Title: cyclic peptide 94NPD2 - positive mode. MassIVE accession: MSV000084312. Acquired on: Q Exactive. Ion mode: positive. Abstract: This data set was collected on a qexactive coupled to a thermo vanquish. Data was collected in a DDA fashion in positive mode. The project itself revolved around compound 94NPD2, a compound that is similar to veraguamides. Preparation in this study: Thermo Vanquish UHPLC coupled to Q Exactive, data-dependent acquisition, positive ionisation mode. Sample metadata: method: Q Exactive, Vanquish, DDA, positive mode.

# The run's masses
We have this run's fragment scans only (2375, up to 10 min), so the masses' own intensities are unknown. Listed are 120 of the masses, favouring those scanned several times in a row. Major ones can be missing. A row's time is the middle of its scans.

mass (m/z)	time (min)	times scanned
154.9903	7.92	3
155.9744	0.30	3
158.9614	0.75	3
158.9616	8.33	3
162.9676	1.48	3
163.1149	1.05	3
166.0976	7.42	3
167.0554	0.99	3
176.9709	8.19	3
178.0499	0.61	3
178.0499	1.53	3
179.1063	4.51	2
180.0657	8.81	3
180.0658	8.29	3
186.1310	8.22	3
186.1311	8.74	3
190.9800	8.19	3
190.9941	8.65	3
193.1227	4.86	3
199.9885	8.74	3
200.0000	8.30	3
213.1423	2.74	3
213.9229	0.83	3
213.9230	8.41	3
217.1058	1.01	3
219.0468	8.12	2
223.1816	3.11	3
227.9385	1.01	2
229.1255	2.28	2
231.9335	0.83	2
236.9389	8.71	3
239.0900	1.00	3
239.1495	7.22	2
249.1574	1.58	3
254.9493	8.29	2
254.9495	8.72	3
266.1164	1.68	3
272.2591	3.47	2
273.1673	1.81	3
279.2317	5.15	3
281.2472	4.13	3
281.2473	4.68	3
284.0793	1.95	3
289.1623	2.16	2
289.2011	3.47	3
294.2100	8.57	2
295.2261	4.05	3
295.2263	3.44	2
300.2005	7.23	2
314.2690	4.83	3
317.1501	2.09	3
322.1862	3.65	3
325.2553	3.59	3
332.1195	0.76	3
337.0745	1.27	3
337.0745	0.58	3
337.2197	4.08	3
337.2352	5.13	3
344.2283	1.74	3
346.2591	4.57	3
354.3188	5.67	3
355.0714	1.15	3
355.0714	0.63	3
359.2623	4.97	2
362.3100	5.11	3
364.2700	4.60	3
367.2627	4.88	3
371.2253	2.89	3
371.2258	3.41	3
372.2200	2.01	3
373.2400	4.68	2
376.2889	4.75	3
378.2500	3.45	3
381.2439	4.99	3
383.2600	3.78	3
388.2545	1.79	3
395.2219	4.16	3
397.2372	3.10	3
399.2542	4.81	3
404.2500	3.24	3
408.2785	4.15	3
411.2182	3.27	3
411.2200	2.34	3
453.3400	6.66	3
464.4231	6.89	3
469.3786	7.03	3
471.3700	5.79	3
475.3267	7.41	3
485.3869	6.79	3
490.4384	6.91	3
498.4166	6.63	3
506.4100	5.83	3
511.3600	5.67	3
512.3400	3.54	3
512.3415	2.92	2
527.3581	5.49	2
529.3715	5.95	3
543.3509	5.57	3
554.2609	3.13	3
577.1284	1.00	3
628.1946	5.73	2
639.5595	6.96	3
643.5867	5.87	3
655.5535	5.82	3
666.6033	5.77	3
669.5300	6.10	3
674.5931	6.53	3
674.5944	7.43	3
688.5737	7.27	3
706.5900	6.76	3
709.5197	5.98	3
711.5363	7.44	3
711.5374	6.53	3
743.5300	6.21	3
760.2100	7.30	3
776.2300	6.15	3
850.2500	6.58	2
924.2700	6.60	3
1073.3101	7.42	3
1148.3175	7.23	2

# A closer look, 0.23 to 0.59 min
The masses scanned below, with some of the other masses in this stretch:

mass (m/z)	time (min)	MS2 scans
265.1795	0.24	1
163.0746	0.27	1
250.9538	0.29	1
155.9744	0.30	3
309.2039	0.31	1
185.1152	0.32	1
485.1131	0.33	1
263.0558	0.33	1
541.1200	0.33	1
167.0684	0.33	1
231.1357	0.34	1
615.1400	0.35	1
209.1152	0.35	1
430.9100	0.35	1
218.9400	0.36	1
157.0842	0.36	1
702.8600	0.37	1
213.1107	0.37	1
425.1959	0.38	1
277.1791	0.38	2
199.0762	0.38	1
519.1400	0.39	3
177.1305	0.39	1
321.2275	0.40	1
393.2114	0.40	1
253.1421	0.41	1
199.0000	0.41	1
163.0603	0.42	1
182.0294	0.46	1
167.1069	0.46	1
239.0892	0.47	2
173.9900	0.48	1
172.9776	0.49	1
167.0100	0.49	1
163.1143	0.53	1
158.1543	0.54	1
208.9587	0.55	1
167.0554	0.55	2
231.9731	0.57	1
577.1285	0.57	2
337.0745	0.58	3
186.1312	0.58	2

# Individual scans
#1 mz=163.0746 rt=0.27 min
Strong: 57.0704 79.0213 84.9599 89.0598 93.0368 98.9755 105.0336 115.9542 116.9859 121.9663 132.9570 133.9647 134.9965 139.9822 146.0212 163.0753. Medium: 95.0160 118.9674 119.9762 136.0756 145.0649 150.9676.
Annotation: Ion formula probably C10H11O2+. The call may need more than this one scan. Some main peaks are unassigned, so the spectrum may be mixed.

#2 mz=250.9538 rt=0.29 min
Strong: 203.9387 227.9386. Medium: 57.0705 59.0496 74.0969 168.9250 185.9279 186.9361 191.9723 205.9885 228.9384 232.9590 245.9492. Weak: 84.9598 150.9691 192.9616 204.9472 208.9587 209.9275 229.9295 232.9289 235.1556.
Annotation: Likely inorganic or metal-containing ion.

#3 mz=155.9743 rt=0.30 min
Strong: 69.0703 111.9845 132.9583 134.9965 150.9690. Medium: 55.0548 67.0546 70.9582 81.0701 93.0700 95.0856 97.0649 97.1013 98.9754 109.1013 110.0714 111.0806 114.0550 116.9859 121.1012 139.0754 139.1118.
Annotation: Neutral losses: CO2 to 111.9845. Formula: undetermined. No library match.

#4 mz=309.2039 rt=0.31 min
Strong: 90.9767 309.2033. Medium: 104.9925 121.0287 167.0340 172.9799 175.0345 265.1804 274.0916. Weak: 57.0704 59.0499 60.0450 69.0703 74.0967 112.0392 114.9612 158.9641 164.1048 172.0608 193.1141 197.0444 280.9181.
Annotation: Small ions: 74.0967 C4H12N+, 69.0703 C5H9+, 60.0450 C2H6NO+, 59.0499 C3H7O+, 57.0704 C4H9+. Formula: undetermined. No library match.

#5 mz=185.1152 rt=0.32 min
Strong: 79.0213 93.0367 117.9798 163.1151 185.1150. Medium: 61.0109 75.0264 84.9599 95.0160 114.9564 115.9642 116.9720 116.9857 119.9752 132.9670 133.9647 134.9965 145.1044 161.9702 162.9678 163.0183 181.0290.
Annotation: Formula: undetermined. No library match.

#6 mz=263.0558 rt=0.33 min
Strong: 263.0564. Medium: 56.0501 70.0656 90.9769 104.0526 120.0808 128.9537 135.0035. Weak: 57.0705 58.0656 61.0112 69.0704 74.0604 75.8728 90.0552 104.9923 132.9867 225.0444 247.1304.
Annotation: Small ions: 90.0552 C3H8NO2+, 74.0604 C3H8NO+, 70.0656 C4H8N+, 58.0656 C3H8N+, 57.0705 C4H9+, 56.0501 C3H6N+. Commonly read as 70.0656 (proline immonium), though other structures fit. Formula: undetermined. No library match.

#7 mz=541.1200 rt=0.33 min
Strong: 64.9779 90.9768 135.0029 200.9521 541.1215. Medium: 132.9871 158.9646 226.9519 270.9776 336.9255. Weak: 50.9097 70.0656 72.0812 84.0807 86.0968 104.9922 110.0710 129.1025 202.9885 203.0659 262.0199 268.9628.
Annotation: Small ions: 86.0968 C5H12N+, 70.0656 C4H8N+. Formula: undetermined. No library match.

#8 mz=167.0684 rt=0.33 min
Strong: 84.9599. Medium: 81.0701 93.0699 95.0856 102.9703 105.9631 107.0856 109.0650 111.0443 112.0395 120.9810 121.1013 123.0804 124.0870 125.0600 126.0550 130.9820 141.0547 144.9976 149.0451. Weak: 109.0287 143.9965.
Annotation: Small ions: 125.0600 C7H9O2+, 112.0395 C5H6NO2+, 109.0287 C6H5O2+, 107.0856 C8H11+, 95.0856 C7H11+, 93.0699 C7H9+, 81.0701 C6H9+. Formula: undetermined. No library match.

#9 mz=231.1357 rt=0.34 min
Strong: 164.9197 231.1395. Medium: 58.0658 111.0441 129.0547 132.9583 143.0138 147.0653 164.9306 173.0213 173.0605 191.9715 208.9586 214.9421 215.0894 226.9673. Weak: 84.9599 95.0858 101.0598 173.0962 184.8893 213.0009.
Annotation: Ion formula probably C13H20NaO2+. This ion alone may not settle the call. Some main peaks are unassigned, so the spectrum may be mixed.

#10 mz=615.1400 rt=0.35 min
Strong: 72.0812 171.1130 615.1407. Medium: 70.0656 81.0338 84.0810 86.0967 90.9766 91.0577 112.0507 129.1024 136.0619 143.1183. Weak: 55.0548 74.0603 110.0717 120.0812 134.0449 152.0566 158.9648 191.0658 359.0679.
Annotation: Small ions: 143.1183 C7H15N2O+, 86.0967 C5H12N+, 84.0810 C5H10N+, 81.0338 C5H5O+, 74.0603 C3H8NO+, 72.0812 C4H10N+, 70.0656 C4H8N+. Commonly read as 70.0656 (proline immonium), though other structures fit. Formula: undetermined. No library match.

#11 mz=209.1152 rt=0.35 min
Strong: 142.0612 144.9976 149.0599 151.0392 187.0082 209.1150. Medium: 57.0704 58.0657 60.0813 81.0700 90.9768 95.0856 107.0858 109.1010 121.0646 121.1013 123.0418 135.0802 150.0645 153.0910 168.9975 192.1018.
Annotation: Ion formula probably C10H18NaO3+. The call may need more than this one scan.

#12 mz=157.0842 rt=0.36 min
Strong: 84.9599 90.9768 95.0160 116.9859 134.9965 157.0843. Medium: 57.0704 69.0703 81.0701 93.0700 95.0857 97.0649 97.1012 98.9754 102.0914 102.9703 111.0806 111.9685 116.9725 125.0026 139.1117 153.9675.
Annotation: Ion formula probably C6H14NaO3+. The call may need more than this one scan. Some main peaks are unassigned, so the spectrum may be mixed.

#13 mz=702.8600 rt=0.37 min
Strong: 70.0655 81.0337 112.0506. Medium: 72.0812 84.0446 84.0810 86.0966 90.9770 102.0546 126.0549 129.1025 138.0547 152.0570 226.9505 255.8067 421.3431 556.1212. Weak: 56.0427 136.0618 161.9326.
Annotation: Small ions: 102.0546 C4H8NO2+, 86.0966 C5H12N+, 84.0810 C5H10N+, 84.0446 C4H6NO+, 72.0812 C4H10N+, 70.0655 C4H8N+. Commonly read as 86.0966 (leucine or isoleucine immonium), 84.0810 (lysine or pipecolate immonium), 84.0446 (glutamate or glutamine fragment), though other structures fit. Formula: undetermined. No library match.

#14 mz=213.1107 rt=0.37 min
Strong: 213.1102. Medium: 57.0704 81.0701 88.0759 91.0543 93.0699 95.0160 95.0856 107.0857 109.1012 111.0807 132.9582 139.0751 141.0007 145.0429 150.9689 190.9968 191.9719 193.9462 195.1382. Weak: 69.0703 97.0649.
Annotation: Small ions: 111.0807 C7H11O+, 109.1012 C8H13+, 107.0857 C8H11+, 95.0856 C7H11+, 93.0699 C7H9+, 91.0543 C7H7+, 88.0759 C4H10NO+, 81.0701 C6H9+, 69.0703 C5H9+, 57.0704 C4H9+. Commonly read as 91.0543 (benzyl or tropylium), though other structures fit. Formula: undetermined. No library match.

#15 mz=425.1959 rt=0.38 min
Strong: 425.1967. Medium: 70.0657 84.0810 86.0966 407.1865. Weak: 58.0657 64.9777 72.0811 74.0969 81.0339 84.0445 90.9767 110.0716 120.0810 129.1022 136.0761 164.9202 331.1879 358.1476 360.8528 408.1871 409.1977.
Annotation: Neutral losses: H2O to 407.1865. Small ions: 136.0761 C8H10NO+, 120.0810 C8H10N+, 86.0966 C5H12N+, 84.0810 C5H10N+, 84.0445 C4H6NO+, 81.0339 C5H5O+, 74.0969 C4H12N+, 72.0811 C4H10N+, 70.0657 C4H8N+, 58.0657 C3H8N+. Commonly read as 86.0966 (leucine or isoleucine immonium), 84.0810 (lysine or pipecolate immonium), 84.0445 (glutamate or glutamine fragment), though other structures fit. Formula: undetermined. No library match.

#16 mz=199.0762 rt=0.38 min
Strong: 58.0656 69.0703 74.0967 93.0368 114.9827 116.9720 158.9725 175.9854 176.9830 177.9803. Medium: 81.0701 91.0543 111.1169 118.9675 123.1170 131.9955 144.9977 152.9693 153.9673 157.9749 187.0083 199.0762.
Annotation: Small ions: 91.0543 C7H7+, 74.0967 C4H12N+, 58.0656 C3H8N+. Commonly read as 91.0543 (benzyl or tropylium), though other structures fit. Formula: undetermined. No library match.

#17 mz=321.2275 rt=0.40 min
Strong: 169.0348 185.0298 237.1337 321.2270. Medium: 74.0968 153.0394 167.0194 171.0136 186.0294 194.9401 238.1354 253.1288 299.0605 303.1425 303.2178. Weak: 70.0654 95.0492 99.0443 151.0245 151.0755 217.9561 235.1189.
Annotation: Neutral losses: H2O to 303.2178. Small ions: 99.0443 C5H7O2+, 74.0968 C4H12N+, 70.0654 C4H8N+. Formula: undetermined. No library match.

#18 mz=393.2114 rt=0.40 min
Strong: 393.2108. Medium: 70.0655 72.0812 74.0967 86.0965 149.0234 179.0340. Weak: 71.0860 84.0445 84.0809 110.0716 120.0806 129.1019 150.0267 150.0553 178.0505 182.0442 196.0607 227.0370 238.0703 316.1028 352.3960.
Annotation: Small ions: 120.0806 C8H10N+, 86.0965 C5H12N+, 84.0809 C5H10N+, 84.0445 C4H6NO+, 74.0967 C4H12N+, 72.0812 C4H10N+, 71.0860 C5H11+, 70.0655 C4H8N+. Commonly read as 86.0965 (leucine or isoleucine immonium), 84.0809 (lysine or pipecolate immonium), 84.0445 (glutamate or glutamine fragment), though other structures fit. Formula: undetermined. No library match.

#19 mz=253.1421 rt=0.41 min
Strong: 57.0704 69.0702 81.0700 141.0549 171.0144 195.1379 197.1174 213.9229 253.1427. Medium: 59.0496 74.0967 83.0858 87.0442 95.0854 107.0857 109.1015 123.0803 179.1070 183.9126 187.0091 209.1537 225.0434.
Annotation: Ion formula probably C14H21O4+. The call may need more than this one scan.
Fragment ions: 57.0704: C4H9+; 59.0496: C3H7O+; 69.0702: C5H9+; 81.0700: C6H9+; 83.0858: C6H11+; 87.0442: C4H7O2+; 95.0854: C7H11+; 107.0857: C8H11+; 109.1015: C8H13+; 123.0803: C8H11O+; 141.0549: C7H9O3+; 179.1070: C11H15O2+ loss of C3H6O2; 195.1379: C12H19O2+ loss of C2H2O2; 197.1174: C11H17O3+ loss of C3H4O; 209.1537: C13H21O2+ loss of CO2; 253.1427: C14H21O4+ (precursor)

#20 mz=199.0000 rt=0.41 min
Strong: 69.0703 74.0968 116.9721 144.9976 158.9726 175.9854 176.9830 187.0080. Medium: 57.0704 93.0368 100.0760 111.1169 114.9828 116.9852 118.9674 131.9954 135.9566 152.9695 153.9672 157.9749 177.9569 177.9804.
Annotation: Formula: undetermined. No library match.

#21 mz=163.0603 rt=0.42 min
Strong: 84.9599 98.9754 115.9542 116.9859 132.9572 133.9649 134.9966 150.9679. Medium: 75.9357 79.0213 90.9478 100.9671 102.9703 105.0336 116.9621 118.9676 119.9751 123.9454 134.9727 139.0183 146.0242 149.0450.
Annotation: Ion formula probably C6H11O5+. The call may need more than this one scan. Some main peaks are unassigned, so the spectrum may be mixed.

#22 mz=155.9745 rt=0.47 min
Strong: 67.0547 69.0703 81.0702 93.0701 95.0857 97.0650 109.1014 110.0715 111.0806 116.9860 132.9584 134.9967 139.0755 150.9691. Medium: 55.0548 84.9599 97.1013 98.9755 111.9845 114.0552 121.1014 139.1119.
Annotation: Neutral losses: CO2 to 111.9845. Formula: undetermined. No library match.

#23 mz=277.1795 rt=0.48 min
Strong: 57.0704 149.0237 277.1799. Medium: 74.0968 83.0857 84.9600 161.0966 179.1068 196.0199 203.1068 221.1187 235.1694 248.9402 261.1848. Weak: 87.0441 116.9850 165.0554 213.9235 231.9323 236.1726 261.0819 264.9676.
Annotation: Ion C17H25O3+, likely [M+H]+ of C17H24O3; structure open.
Fragment ions: 57.0704: C4H9+; 83.0857: C6H11+; 149.0237: C8H5O3+; 161.0966: C11H13O+; 165.0554: C9H9O3+; 179.1068: C11H15O2+ loss of C6H10O; 203.1068: C13H15O2+ loss of C4H10O; 221.1187: C13H17O3+ loss of C4H8; 235.1694: C15H23O2+ loss of C2H2O; 277.1799: C17H25O3+ (precursor)

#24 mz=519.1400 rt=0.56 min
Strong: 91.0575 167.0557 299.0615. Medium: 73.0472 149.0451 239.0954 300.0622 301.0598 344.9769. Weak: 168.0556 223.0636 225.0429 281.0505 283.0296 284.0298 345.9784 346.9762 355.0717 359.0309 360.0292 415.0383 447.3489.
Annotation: Likely siloxane background ion.

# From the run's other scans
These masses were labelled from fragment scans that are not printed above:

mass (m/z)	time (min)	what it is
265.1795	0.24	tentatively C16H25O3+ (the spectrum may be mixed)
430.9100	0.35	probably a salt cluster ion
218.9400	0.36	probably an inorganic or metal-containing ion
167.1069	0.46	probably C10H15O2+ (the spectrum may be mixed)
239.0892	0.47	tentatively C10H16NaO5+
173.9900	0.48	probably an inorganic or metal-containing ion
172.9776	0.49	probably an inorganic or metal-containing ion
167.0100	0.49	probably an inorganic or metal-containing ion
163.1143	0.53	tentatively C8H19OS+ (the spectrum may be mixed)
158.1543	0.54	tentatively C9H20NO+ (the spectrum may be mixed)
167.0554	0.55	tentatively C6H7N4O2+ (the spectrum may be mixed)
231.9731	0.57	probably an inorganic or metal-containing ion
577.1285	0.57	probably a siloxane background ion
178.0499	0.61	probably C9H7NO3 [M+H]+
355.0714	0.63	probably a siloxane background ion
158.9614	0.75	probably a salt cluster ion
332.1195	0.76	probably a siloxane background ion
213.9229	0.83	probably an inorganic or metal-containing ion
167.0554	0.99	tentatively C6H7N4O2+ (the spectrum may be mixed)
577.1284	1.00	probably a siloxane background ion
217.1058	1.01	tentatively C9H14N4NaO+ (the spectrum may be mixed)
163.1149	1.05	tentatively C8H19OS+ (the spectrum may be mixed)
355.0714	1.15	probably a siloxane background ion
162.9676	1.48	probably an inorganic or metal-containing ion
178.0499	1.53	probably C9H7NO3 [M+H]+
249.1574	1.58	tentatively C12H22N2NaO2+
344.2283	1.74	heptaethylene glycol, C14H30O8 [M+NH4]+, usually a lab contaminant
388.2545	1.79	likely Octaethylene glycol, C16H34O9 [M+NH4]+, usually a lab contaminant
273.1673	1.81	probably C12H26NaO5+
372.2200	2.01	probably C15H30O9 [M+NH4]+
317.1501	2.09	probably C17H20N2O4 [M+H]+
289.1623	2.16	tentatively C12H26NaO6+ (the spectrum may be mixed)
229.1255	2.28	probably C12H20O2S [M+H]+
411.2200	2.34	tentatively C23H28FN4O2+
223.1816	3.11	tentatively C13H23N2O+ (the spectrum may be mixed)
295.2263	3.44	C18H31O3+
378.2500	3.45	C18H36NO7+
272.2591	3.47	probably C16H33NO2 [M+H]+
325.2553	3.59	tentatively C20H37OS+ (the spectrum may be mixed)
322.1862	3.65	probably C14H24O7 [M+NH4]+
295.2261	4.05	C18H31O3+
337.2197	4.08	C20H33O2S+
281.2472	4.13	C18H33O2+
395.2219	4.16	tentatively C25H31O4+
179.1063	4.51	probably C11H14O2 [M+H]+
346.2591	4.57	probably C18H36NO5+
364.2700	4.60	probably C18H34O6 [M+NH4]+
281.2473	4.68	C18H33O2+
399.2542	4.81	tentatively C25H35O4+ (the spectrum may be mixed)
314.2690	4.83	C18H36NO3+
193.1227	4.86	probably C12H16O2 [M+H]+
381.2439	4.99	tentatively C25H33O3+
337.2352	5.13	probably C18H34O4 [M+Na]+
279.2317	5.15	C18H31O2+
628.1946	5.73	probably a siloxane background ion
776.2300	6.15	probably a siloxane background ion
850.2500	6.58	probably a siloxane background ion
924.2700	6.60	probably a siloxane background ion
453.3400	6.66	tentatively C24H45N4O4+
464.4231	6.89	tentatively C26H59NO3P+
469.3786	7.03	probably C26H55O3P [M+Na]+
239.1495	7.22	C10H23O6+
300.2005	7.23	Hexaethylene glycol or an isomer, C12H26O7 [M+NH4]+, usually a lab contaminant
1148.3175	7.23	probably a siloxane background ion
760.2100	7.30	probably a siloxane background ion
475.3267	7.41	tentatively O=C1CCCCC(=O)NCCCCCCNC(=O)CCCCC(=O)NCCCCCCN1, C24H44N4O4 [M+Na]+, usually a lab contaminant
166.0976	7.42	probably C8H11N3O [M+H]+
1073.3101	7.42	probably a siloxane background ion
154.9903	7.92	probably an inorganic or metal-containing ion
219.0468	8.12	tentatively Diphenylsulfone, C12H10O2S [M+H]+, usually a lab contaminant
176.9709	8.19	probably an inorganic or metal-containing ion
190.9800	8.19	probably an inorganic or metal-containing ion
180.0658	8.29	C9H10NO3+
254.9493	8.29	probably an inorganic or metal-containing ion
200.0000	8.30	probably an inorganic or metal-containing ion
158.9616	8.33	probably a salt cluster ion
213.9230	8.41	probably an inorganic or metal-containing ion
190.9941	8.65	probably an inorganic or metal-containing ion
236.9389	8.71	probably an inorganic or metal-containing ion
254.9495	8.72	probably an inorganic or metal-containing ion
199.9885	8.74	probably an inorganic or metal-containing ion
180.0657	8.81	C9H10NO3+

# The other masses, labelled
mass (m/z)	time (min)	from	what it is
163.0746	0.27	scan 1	tentatively C10H11O2+ (the spectrum may be mixed)
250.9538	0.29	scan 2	probably an inorganic or metal-containing ion
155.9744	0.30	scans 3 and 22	unknown
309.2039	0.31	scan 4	unknown
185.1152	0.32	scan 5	unknown
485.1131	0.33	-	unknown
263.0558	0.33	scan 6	unknown
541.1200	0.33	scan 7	unknown
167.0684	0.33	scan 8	unknown
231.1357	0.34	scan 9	tentatively C13H20NaO2+ (the spectrum may be mixed)
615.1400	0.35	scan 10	unknown
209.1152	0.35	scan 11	tentatively C10H18NaO3+
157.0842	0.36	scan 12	tentatively C6H14NaO3+ (the spectrum may be mixed)
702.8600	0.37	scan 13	unknown
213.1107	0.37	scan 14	unknown
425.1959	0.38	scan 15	unknown
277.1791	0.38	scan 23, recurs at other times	probably C17H24O3 [M+H]+ (perhaps background, or a peak's tail)
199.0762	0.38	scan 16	unknown
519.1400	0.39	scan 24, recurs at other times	probably a siloxane background ion (perhaps background, or a peak's tail)
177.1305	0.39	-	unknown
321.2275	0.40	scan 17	unknown
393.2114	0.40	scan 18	unknown
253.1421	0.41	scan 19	tentatively C14H21O4+
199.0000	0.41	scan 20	unknown
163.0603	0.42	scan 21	tentatively C6H11O5+ (the spectrum may be mixed)
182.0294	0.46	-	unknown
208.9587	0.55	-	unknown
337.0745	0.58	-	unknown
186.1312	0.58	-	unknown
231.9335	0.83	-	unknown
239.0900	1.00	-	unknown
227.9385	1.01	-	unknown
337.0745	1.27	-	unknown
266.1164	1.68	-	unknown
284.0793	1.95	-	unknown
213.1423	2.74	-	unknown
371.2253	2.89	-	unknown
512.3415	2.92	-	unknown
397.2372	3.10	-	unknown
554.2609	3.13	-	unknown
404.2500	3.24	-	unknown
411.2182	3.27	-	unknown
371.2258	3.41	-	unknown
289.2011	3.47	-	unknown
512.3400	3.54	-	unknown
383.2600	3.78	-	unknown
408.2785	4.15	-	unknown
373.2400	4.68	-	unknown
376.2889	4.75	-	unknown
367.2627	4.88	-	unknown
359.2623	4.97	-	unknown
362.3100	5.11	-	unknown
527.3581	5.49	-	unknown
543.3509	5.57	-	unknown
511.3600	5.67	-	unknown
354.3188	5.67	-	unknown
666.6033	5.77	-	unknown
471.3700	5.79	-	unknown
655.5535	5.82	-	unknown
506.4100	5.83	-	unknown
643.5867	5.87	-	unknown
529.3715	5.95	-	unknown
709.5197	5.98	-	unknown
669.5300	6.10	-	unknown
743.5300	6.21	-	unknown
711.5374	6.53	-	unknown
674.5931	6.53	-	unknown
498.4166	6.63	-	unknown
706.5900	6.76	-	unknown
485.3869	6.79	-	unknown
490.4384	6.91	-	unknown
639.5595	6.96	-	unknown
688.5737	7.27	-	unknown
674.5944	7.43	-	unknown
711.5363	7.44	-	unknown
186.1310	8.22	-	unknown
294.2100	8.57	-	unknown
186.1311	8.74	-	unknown